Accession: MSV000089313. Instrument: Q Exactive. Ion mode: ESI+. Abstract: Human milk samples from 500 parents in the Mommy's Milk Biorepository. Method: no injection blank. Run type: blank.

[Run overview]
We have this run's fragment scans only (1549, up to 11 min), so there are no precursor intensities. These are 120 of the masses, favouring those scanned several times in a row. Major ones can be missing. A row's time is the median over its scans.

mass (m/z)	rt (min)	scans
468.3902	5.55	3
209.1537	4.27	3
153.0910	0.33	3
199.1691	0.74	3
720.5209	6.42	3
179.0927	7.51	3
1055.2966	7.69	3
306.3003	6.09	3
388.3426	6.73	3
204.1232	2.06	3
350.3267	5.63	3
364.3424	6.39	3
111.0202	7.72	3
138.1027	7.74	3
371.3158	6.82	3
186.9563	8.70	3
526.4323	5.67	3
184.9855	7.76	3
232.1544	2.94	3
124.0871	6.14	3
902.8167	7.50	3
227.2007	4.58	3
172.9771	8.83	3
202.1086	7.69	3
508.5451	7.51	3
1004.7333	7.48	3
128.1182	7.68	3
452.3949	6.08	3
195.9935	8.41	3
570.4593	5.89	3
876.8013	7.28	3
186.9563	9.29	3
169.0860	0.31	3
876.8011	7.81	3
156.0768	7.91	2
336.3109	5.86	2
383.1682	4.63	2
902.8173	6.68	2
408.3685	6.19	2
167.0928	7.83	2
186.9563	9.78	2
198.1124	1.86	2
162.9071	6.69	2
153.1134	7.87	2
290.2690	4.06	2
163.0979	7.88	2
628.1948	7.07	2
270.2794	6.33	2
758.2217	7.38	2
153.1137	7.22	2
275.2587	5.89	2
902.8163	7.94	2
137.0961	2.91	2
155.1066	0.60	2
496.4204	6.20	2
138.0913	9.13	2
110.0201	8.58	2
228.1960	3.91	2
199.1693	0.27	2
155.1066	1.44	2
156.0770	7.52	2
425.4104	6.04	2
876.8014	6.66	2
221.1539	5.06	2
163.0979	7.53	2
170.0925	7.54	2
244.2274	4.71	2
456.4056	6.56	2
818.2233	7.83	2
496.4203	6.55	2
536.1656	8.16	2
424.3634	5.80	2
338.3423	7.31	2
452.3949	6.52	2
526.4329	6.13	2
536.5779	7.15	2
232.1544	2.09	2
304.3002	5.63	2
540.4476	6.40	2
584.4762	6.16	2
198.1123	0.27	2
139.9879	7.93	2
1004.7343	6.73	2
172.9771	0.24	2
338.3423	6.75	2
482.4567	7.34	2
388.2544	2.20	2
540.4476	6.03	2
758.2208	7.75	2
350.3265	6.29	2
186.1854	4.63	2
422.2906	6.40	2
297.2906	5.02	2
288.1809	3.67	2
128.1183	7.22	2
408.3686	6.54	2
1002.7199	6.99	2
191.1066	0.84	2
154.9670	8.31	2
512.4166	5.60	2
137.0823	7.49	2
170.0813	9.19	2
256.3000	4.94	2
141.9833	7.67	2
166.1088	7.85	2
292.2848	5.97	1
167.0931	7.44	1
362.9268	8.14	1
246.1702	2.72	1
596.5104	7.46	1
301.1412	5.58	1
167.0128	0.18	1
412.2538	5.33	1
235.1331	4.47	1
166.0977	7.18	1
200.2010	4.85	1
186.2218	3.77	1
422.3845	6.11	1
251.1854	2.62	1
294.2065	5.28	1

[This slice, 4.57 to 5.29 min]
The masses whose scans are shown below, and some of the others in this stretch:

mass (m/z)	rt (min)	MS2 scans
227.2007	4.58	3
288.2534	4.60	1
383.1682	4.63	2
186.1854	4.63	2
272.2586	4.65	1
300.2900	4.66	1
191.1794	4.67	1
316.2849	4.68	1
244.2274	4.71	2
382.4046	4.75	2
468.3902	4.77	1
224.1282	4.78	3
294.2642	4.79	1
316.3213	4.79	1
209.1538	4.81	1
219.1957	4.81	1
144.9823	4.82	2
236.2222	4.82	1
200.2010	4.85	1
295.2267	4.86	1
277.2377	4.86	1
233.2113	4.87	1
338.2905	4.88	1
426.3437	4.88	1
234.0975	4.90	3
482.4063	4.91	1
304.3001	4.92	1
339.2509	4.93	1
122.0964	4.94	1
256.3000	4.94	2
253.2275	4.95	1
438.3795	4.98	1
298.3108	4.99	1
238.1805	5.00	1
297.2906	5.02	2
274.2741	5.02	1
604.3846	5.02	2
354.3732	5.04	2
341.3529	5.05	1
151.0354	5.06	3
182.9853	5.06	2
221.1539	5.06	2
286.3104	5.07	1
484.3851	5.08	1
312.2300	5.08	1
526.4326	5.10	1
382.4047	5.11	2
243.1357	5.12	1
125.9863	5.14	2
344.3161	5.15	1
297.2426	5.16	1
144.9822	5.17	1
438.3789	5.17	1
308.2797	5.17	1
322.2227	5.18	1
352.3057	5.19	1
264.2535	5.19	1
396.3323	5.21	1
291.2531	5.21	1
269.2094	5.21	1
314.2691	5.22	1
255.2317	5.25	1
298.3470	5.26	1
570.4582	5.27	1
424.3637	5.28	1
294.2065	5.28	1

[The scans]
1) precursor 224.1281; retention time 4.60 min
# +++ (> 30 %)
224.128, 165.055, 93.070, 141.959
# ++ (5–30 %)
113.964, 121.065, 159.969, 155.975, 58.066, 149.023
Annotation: Ion formula C12H18NO3+; adduct and structure open.
Annotated peaks: 224.128 = C12H18NO3+ (precursor); 165.055 = C9H9O3+ (loss of C3H9N); 121.065 = C8H9O+ (loss of C4H9NO2); 93.070 = C7H9+ (loss of C5H9NO3); 58.066 = C3H8N+ (loss of C9H10O3)

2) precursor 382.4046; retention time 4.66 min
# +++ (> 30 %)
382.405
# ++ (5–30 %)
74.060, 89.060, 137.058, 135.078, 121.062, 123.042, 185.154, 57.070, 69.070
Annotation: Ion formula probably C25H52NO+. This spectrum alone may not be enough to confirm it.

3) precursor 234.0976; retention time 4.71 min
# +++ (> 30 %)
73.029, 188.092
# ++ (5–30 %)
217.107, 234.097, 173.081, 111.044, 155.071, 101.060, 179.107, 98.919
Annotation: Ion formula C9H16NO6+; adduct and structure open.
Annotated peaks: 234.097 = C9H16NO6+ (precursor); 188.092 = C8H14NO4+ (loss of CH2O2); 173.081 = C8H13O4+ (loss of CH3NO2); 155.071 = C8H11O3+ (loss of CH5NO3); 111.044 = C6H7O2+ (loss of C3H9NO4); 101.060 = C5H9O2+ (loss of C4H7NO4); 73.029 = C3H5O2+ (loss of C6H11NO4)
Ranked candidates for C9H15NO6 [M+H]+: 2-[bis(2-formyloxyethyl)amino]ethyl formate, O=COCCN(CCOC=O)CCOC=O, p=0.16; 2-[(1-carboxy-2-methylpropyl)amino]butanedioic acid, CC(C)C(NC(CC(=O)O)C(=O)O)C(=O)O, p=0.04; 2-[[(1S)-1-carboxyethyl]amino]hexanedioic acid, CC(NC(CCCC(=O)O)C(=O)O)C(=O)O, p=0.03; something else, p=0.77

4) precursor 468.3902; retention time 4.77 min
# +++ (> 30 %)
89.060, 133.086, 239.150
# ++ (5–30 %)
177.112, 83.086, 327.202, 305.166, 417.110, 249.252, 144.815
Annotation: Likely formula C24H50O7 ([M+NH4]+, ion C24H54NO7+).
Annotated peaks: 239.150 = C10H23O6+; 83.086 = C6H11+
Ranked candidates for C24H50O7 [M+NH4]+: OCCCCCCCCCCCCCCOCCOCCOCCOCCOCCO (in silico), p=0.08; CCCCCCCCCCCCC(O)COCCOCCOCCOCCOCCO, p=0.06; Hexaethylene glycol monododecyl ether, CCCCCCCCCCCCOCCOCCOCCOCCOCCOCCO, p=0.04; something else, p=0.82

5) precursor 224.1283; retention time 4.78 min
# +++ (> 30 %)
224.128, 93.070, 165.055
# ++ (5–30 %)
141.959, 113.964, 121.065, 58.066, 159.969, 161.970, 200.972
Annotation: Ion formula C12H18NO3+; adduct and structure open.
Annotated peaks: 224.128 = C12H18NO3+ (precursor); 165.055 = C9H9O3+ (loss of C3H9N); 121.065 = C8H9O+ (loss of C4H9NO2); 93.070 = C7H9+ (loss of C5H9NO3); 58.066 = C3H8N+ (loss of C9H10O3)

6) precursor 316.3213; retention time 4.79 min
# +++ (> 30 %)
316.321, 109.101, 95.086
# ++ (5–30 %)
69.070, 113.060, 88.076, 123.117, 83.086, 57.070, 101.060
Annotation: Ion formula probably C19H42NO2+.
Annotated peaks: 316.321 = C19H42NO2+ (precursor); 123.117 = C9H15+; 109.101 = C8H13+; 101.060 = C5H9O2+; 95.086 = C7H11+; 88.076 = C4H10NO+; 83.086 = C6H11+; 69.070 = C5H9+; 57.070 = C4H9+

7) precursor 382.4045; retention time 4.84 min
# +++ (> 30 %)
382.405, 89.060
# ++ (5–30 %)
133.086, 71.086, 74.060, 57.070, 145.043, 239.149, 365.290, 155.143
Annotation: Ion formula probably C25H52NO+. This spectrum alone may not be enough to confirm it.

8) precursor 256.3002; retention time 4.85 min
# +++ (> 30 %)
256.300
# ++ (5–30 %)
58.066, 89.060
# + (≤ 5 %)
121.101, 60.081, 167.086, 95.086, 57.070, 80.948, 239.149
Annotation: Ion formula C17H38N+; adduct and structure open.

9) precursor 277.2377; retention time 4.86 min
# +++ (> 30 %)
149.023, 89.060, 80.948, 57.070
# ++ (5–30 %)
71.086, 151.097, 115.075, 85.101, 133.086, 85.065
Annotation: Ion formula C15H33O4+; adduct and structure open.
Annotated peaks: 151.097 = C6H15O4+ (loss of C9H18); 115.075 = C6H11O2+; 85.101 = C6H13+ (loss of C9H20O4); 85.065 = C5H9O+; 71.086 = C5H11+; 57.070 = C4H9+

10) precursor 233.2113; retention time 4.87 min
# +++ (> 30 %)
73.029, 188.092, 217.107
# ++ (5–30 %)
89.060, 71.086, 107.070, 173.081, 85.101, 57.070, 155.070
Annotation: Ion formula probably C13H29O3+.
Annotated peaks: 107.070 = C4H11O3+ (loss of C9H18); 85.101 = C6H13+ (loss of C7H16O3); 73.029 = C3H5O2+; 71.086 = C5H11+ (loss of C8H18O3); 57.070 = C4H9+ (loss of C9H20O3)
Ranked candidates for C13H28O3 [M+H]+: 2-(2-nonoxyethoxy)ethanol, CCCCCCCCCOCCOCCO, p=0.34; 2-[2-(7-methyloctoxy)ethoxy]ethanol, CC(C)CCCCCCOCCOCCO, p=0.06; something else, p=0.60

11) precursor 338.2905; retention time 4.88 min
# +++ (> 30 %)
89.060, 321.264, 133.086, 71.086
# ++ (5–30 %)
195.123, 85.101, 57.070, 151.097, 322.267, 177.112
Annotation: Likely formula C17H36O5 ([M+NH4]+, ion C17H40NO5+).
Annotated peaks: 321.264 = C17H37O5+ (loss of NH3); 195.123 = C8H19O5+ (loss of C9H21N); 151.097 = C6H15O4+ (loss of C11H25NO); 85.101 = C6H13+; 71.086 = C5H11+; 57.070 = C4H9+
Ranked candidates for C17H36O5 [M+NH4]+: 2-[2-[2-(2-nonoxyethoxy)ethoxy]ethoxy]ethanol, CCCCCCCCCOCCOCCOCCOCCO, p=0.29; 2-[2-[2-[2-(7-methyloctoxy)ethoxy]ethoxy]ethoxy]ethanol, CC(C)CCCCCCOCCOCCOCCOCCO, p=0.18; 2-[2-[2-[2-(6-methyloctoxy)ethoxy]ethoxy]ethoxy]ethanol, CCC(C)CCCCCOCCOCCOCCOCCO, p=0.09; something else, p=0.44

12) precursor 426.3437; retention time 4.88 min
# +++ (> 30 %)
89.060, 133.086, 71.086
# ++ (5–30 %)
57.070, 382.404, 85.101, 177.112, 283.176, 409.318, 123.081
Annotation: Likely formula C21H44O7 ([M+NH4]+, ion C21H48NO7+). Class: Organooxygen compounds.
Annotated peaks: 283.176 = C12H27O7+ (loss of C9H21N); 177.112 = C8H17O4+; 133.086 = C6H13O3+; 123.081 = C8H11O+; 89.060 = C4H9O2+; 85.101 = C6H13+; 71.086 = C5H11+; 57.070 = C4H9+
Ranked candidates for C21H44O7 [M+NH4]+: CCCCCCCCCOCCOCCOCCOCCOCCOCCO, p=0.50; something else, p=0.50

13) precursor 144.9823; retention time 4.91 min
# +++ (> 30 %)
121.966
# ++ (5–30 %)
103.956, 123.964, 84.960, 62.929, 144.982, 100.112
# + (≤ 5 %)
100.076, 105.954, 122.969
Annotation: Reads as inorganic or metal-containing ion.

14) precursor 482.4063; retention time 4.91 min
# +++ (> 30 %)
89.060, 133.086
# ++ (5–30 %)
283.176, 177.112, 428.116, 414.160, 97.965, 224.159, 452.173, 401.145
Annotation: Likely formula C25H52O7 ([M+NH4]+, ion C25H56NO7+). This scan alone may not settle the call.
Annotated peaks: 283.176 = C12H27O7+ (loss of C13H29N)
Ranked candidates for C25H52O7 [M+NH4]+: CCCCCCCCCCCCCOCCOCCOCCOCCOCCOCCO, p=0.27; CCCCCCCCCCCC(C)OCCOCCOCCOCCOCCOCCO (in silico), p=0.03; something else, p=0.70

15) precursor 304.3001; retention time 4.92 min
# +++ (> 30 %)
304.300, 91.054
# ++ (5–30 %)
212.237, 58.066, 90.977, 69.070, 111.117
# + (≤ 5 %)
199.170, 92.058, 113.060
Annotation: Likely Benzododecinium, CCCCCCCCCCCC[N+](C)(C)Cc1ccccc1 or a close isomer (C21H38N, [M]+).
Annotated peaks: 304.300 = C21H38N+ (precursor); 212.237 = C14H30N+ (loss of C7H8); 111.117 = C8H15+ (loss of C13H23N); 91.054 = C7H7+; 69.070 = C5H9+; 58.066 = C3H8N+

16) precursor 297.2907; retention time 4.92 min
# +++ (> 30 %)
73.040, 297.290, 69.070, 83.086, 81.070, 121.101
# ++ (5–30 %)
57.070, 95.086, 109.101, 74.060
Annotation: [M+H]+ of C18H36N2O; a weak lead is [(Z)-heptadec-8-enyl]urea, CCCCCCCCC=CCCCCCCCNC(N)=O or something close to it.
Annotated peaks: 297.290 = C18H37N2O+ (precursor); 121.101 = C9H13+; 109.101 = C8H13+ (loss of C10H24N2O); 95.086 = C7H11+; 83.086 = C6H11+; 81.070 = C6H9+; 74.060 = C3H8NO+; 73.040 = C2H5N2O+; 69.070 = C5H9+; 57.070 = C4H9+

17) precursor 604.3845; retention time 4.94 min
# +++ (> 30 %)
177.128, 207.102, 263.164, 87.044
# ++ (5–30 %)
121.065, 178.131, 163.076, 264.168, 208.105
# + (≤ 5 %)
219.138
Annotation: Likely Cc1cc(CCC(=O)OCCOCCOCCOC(=O)CCc2cc(C)c(O)c(C(C)(C)C)c2)cc(C(C)(C)C)c1O (C34H50O8, [M+NH4]+). Class: Benzene and substituted derivatives.
Annotated peaks: 263.164 = C16H23O3+; 219.138 = C14H19O2+; 207.102 = C12H15O3+; 177.128 = C12H17O+; 163.076 = C10H11O2+; 121.065 = C8H9O+; 87.044 = C4H7O2+
Ranked candidates for C34H50O8 [M+NH4]+: Cc1cc(CCC(=O)OCCOCCOCCOC(=O)CCc2cc(C)c(O)c(C(C)(C)C)c2)cc(C(C)(C)C)c1O, p=0.85; something else, p=0.15

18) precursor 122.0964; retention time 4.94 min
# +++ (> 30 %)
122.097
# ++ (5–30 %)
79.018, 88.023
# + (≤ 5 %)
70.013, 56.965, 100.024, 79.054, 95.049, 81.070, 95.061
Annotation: Ion formula probably C8H12N+. Another ion of the same compound would help confirm this.

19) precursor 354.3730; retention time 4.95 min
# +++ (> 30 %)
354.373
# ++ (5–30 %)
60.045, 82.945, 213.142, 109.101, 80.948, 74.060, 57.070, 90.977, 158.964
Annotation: Small ions: 109.101 C8H13+, 74.060 C3H8NO+, 60.045 C2H6NO+, 57.070 C4H9+.

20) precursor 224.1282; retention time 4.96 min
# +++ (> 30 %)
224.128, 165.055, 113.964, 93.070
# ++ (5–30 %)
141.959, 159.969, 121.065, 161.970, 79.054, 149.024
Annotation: Ion formula C12H18NO3+; adduct and structure open.

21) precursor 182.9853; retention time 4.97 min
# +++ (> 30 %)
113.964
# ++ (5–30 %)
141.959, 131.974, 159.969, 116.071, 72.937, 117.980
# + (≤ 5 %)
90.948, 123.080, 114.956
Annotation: Reads as inorganic or metal-containing ion.

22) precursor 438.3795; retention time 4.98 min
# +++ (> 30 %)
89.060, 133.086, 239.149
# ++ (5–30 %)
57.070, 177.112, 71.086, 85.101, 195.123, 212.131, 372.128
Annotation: Likely formula C23H48O6 ([M+NH4]+, ion C23H52NO6+). Class: Organooxygen compounds.
Annotated peaks: 239.149 = C10H23O6+ (loss of C13H29N); 195.123 = C8H19O5+; 85.101 = C6H13+; 71.086 = C5H11+; 57.070 = C4H9+
Ranked candidates for C23H48O6 [M+NH4]+: 2-[2-[2-[2-(2-tridecoxyethoxy)ethoxy]ethoxy]ethoxy]ethanol, CCCCCCCCCCCCCOCCOCCOCCOCCOCCO, p=0.13; CCCCCCCCCCCC(C)OCCOCCOCCOCCOCCO (in silico), p=0.08; CCCCCCCC(CCCCC)OCCOCCOCCOCCOCCO, p=0.03; something else, p=0.76

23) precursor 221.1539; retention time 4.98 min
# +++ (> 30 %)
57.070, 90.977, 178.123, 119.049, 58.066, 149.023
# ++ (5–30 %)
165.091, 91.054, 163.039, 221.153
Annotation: Likely 2,6-Di-tert-butyl-1,4-benzoquinone, CC(C)(C)C1=CC(=O)C=C(C(C)(C)C)C1=O (C14H20O2, [M+H]+).

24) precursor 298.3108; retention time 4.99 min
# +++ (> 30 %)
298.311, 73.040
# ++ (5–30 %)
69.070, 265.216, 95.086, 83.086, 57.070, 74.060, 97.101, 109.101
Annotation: Ion formula probably C19H40NO+. This spectrum alone may not be enough to confirm it.
Annotated peaks: 298.311 = C19H40NO+ (precursor); 109.101 = C8H13+; 97.101 = C7H13+; 95.086 = C7H11+; 83.086 = C6H11+; 74.060 = C3H8NO+; 69.070 = C5H9+; 57.070 = C4H9+

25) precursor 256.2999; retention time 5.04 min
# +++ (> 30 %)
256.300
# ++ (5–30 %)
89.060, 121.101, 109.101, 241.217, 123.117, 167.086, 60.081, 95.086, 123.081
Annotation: Ion formula probably C17H38N+.

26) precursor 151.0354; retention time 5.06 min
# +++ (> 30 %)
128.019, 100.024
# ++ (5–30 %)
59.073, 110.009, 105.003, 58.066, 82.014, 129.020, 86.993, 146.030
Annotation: Probably not a sample metabolite as such: magnesium adduct ion, MgC5H7N2O2+. This scan alone may not settle the call.

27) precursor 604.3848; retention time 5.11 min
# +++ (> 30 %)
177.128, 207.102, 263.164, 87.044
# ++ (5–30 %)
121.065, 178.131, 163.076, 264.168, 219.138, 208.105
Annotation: Likely Cc1cc(CCC(=O)OCCOCCOCCOC(=O)CCc2cc(C)c(O)c(C(C)(C)C)c2)cc(C(C)(C)C)c1O (C34H50O8, [M+NH4]+). Class: Benzene and substituted derivatives.
Annotated peaks: 263.164 = C16H23O3+; 219.138 = C14H19O2+; 207.102 = C12H15O3+; 177.128 = C12H17O+; 163.076 = C10H11O2+; 121.065 = C8H9O+; 87.044 = C4H7O2+
Ranked candidates for C34H50O8 [M+NH4]+: Cc1cc(CCC(=O)OCCOCCOCCOC(=O)CCc2cc(C)c(O)c(C(C)(C)C)c2)cc(C(C)(C)C)c1O, p=0.85; something else, p=0.15

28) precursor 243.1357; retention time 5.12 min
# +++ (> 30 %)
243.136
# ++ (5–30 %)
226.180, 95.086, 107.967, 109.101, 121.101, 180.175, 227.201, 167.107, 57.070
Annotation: Appears at about the same time as scan 23, and the two masses fit one molecule, C14H20O2, as [M+H]+ there and [M+Na]+ here. The ion is then C14H20NaO2+.

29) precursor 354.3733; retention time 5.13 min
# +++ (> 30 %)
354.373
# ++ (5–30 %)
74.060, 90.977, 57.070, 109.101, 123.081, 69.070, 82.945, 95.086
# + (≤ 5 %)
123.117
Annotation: Small ions: 123.117 C9H15+, 123.081 C8H11O+, 109.101 C8H13+, 95.086 C7H11+, 74.060 C3H8NO+, 69.070 C5H9+, 57.070 C4H9+.

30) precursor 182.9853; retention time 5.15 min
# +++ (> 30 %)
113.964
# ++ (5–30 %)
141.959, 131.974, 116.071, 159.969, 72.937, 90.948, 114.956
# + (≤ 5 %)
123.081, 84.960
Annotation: Reads as inorganic or metal-containing ion.

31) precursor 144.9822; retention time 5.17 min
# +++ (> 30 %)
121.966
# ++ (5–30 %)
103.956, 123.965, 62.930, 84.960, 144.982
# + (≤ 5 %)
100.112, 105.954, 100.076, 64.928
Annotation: Reads as inorganic or metal-containing ion.

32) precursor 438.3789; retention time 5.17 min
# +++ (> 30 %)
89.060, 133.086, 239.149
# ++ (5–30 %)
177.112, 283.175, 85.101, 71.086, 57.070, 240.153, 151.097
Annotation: Likely formula C23H48O6 ([M+NH4]+, ion C23H52NO6+).
Annotated peaks: 239.149 = C10H23O6+ (loss of C13H29N); 151.097 = C6H15O4+; 85.101 = C6H13+; 71.086 = C5H11+; 57.070 = C4H9+
Ranked candidates for C23H48O6 [M+NH4]+: 2-[2-[2-[2-(2-tridecoxyethoxy)ethoxy]ethoxy]ethoxy]ethanol, CCCCCCCCCCCCCOCCOCCOCCOCCOCCO, p=0.20; CCCCCCCCCCCC(C)OCCOCCOCCOCCOCCO (in silico), p=0.11; something else, p=0.69

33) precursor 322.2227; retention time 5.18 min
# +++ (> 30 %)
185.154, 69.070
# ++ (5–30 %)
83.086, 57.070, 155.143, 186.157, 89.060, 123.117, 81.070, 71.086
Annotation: Likely formula C15H28O6 ([M+NH4]+, ion C15H32NO6+).
Annotated peaks: 185.154 = C11H21O2+ (loss of C4H11NO4); 155.143 = C10H19O+ (loss of C5H13NO5); 123.117 = C9H15+; 89.060 = C4H9O2+; 83.086 = C6H11+; 81.070 = C6H9+; 71.086 = C5H11+; 69.070 = C5H9+; 57.070 = C4H9+
Ranked candidates for C15H28O6 [M+NH4]+: 9-(acetyloxymethoxy)nonoxymethyl acetate, CC(=O)OCOCCCCCCCCCOCOC(C)=O, p=0.24; something else, p=0.76

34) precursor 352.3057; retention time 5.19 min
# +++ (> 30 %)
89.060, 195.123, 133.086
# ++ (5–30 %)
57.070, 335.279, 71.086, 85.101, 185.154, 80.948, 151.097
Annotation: Likely formula C18H38O5 ([M+NH4]+, ion C18H42NO5+). Class: Organooxygen compounds.
Annotated peaks: 335.279 = C18H39O5+ (loss of NH3); 195.123 = C8H19O5+ (loss of C10H23N); 185.154 = C11H21O2+; 151.097 = C6H15O4+; 85.101 = C6H13+; 71.086 = C5H11+; 57.070 = C4H9+
Ranked candidates for C18H38O5 [M+NH4]+: 2-[2-[2-(2-decoxyethoxy)ethoxy]ethoxy]ethanol, CCCCCCCCCCOCCOCCOCCOCCO, p=0.44; 2-[2-[2-[2-(8-methylnonoxy)ethoxy]ethoxy]ethoxy]ethanol, CC(C)CCCCCCCOCCOCCOCCOCCO, p=0.04; something else, p=0.52

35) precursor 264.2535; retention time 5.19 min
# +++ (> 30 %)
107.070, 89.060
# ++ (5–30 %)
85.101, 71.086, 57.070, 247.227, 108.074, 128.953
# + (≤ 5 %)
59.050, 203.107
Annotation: Likely formula C14H30O3 ([M+NH4]+, ion C14H34NO3+).
Annotated peaks: 247.227 = C14H31O3+ (loss of NH3); 107.070 = C4H11O3+ (loss of C10H23N); 85.101 = C6H13+; 71.086 = C5H11+; 59.050 = C3H7O+; 57.070 = C4H9+
Ranked candidates for C14H30O3 [M+NH4]+: 2-(2-decoxyethoxy)ethanol, CCCCCCCCCCOCCOCCO, p=0.24; 2-[2-(8-methylnonoxy)ethoxy]ethanol, CC(C)CCCCCCCOCCOCCO, p=0.08; 2-[2-(7-methylnonoxy)ethoxy]ethanol, CCC(C)CCCCCCOCCOCCO, p=0.04; something else, p=0.64

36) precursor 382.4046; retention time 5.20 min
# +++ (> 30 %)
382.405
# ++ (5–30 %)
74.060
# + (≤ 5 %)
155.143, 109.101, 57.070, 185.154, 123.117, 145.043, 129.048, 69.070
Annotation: Likely formula C25H51NO ([M+H]+, ion C25H52NO+).
Annotated peaks: 382.405 = C25H52NO+ (precursor); 155.143 = C10H19O+; 123.117 = C9H15+; 109.101 = C8H13+; 74.060 = C3H8NO+; 69.070 = C5H9+; 57.070 = C4H9+

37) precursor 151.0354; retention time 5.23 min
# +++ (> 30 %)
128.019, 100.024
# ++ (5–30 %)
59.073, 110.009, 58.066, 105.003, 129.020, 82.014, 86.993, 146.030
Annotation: Unknown.

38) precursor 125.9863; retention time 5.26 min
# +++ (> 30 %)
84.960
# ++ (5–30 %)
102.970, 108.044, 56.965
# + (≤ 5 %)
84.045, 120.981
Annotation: Probably not a sample metabolite as such: calcium adduct ion, CaC3H4NO2+.

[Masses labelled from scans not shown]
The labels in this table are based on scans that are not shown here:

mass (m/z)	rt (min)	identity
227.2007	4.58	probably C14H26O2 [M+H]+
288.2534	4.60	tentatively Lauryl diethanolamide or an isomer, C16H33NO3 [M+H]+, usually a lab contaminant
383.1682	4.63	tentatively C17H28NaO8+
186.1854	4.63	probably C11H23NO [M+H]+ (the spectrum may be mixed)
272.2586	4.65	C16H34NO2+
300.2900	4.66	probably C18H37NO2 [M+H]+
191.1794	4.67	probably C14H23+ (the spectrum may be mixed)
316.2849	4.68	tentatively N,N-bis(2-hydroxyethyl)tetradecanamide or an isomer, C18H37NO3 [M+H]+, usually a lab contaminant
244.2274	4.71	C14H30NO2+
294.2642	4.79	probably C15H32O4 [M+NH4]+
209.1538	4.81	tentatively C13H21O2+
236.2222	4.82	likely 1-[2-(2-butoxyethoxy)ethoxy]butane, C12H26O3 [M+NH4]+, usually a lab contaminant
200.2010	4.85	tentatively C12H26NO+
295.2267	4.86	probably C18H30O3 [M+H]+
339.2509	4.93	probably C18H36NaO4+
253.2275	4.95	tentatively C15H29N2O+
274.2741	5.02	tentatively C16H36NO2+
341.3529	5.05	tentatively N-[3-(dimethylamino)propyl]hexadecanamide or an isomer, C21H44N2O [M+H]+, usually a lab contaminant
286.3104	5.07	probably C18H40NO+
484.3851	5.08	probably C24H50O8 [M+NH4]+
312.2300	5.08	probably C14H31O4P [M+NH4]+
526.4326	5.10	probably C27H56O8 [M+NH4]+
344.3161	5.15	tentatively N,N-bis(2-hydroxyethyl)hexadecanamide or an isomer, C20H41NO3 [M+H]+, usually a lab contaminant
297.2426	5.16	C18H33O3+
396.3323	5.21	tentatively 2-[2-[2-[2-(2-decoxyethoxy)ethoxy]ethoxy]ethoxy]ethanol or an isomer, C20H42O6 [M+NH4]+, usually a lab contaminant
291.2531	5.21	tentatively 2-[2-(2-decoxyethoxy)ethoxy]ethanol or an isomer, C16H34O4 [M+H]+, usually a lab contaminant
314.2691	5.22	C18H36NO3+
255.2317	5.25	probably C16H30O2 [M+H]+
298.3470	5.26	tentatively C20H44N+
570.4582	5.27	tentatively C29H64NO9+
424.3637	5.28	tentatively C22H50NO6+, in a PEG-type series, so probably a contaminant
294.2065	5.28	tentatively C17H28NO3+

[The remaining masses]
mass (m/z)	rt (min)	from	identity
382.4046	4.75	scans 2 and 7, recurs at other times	tentatively C25H52NO+ (perhaps background, or a peak's tail)
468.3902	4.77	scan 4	probably C24H50O7 [M+NH4]+
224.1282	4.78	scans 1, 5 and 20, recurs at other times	C12H18NO3+ (perhaps background, or a peak's tail)
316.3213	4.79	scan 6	tentatively C19H42NO2+
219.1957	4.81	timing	probably [M+H]+ of the molecule that gives 236.2222 (likely 1-[2-(2-butoxyethoxy)ethoxy]butane), usually a lab contaminant
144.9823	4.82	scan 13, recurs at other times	probably an inorganic or metal-containing ion (perhaps background, or a peak's tail)
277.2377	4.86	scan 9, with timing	probably [M+H]+ of the molecule that gives 294.2642 (C15H32O4)
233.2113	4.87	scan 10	tentatively C13H29O3+
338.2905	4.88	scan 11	probably C17H36O5 [M+NH4]+
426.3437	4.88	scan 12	probably C21H44O7 [M+NH4]+
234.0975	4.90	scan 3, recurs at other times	C9H16NO6+ (perhaps background, or a peak's tail)
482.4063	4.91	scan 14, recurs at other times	probably C25H52O7 [M+NH4]+ (perhaps background, or a peak's tail)
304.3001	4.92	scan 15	likely Benzododecinium or an isomer, C21H38N [M]+, usually a lab contaminant
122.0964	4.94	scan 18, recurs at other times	tentatively C8H12N+ (perhaps background, or a peak's tail)
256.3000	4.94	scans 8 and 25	probably C17H38N+
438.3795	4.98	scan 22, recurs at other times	probably C23H48O6 [M+NH4]+ (perhaps background, or a peak's tail)
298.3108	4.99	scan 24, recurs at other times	tentatively C19H40NO+ (perhaps background, or a peak's tail)
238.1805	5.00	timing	probably [M+NH4]+ of the molecule that gives 221.1539 (likely 2,6-Di-tert-butyl-1,4-benzoquinone), usually a lab contaminant
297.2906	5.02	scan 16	tentatively [(Z)-heptadec-8-enyl]urea or an isomer, C18H36N2O [M+H]+
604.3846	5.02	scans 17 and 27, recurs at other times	likely Cc1cc(CCC(=O)OCCOCCOCCOC(=O)CCc2cc(C)c(O)c(C(C)(C)C)c2)cc(C(C)(C)C)c1O, C34H50O8 [M+NH4]+, usually a lab contaminant (perhaps background, or a peak's tail)
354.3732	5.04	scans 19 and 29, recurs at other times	unknown (perhaps background, or a peak's tail)
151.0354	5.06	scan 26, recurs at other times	probably a magnesium adduct ion (perhaps background, or a peak's tail)
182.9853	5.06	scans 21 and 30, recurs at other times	probably an inorganic or metal-containing ion (perhaps background, or a peak's tail)
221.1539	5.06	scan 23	likely 2,6-Di-tert-butyl-1,4-benzoquinone, C14H20O2 [M+H]+, usually a lab contaminant
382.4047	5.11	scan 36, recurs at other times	probably C25H51NO [M+H]+ (perhaps background, or a peak's tail)
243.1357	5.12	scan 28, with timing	probably [M+Na]+ of the molecule that gives 221.1539 (likely 2,6-Di-tert-butyl-1,4-benzoquinone), usually a lab contaminant
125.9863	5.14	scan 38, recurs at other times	probably a calcium adduct ion (perhaps background, or a peak's tail)
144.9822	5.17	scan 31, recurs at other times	probably an inorganic or metal-containing ion (perhaps background, or a peak's tail)
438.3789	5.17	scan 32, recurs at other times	probably C23H48O6 [M+NH4]+ (perhaps background, or a peak's tail)
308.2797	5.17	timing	probably [M+NH4]+ of the molecule that gives 291.2531 (tentatively 2-[2-(2-decoxyethoxy)ethoxy]ethanol or an isomer), usually a lab contaminant
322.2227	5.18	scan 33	probably C15H28O6 [M+NH4]+
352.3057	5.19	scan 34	probably C18H38O5 [M+NH4]+
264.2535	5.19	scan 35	probably C14H30O3 [M+NH4]+
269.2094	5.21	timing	probably [M+Na]+ of the molecule that gives 264.2535 (C14H30O3)

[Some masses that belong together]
- At 4.79 min, 2 masses probably come from one molecule, C15H32O4: 294.2642 [M+NH4]+ and 277.2377 [M+H]+.
- At 4.82 min, 2 masses probably come from one molecule, likely 1-[2-(2-butoxyethoxy)ethoxy]butane (C12H26O3), usually a lab contaminant: 236.2222 [M+NH4]+ and 219.1957 [M+H]+.
- At 5.06 min, 3 masses probably come from one molecule, likely 2,6-Di-tert-butyl-1,4-benzoquinone (C14H20O2), usually a lab contaminant: 221.1539 [M+H]+, 243.1357 [M+Na]+ and 238.1805 [M+NH4]+.
- At 5.19 min, 2 masses probably come from one molecule, C14H30O3: 264.2535 [M+NH4]+ and 269.2094 [M+Na]+.
- At 5.21 min, 2 masses probably come from one molecule, tentatively 2-[2-(2-decoxyethoxy)ethoxy]ethanol or an isomer (C16H34O4), usually a lab contaminant: 291.2531 [M+H]+ and 308.2797 [M+NH4]+.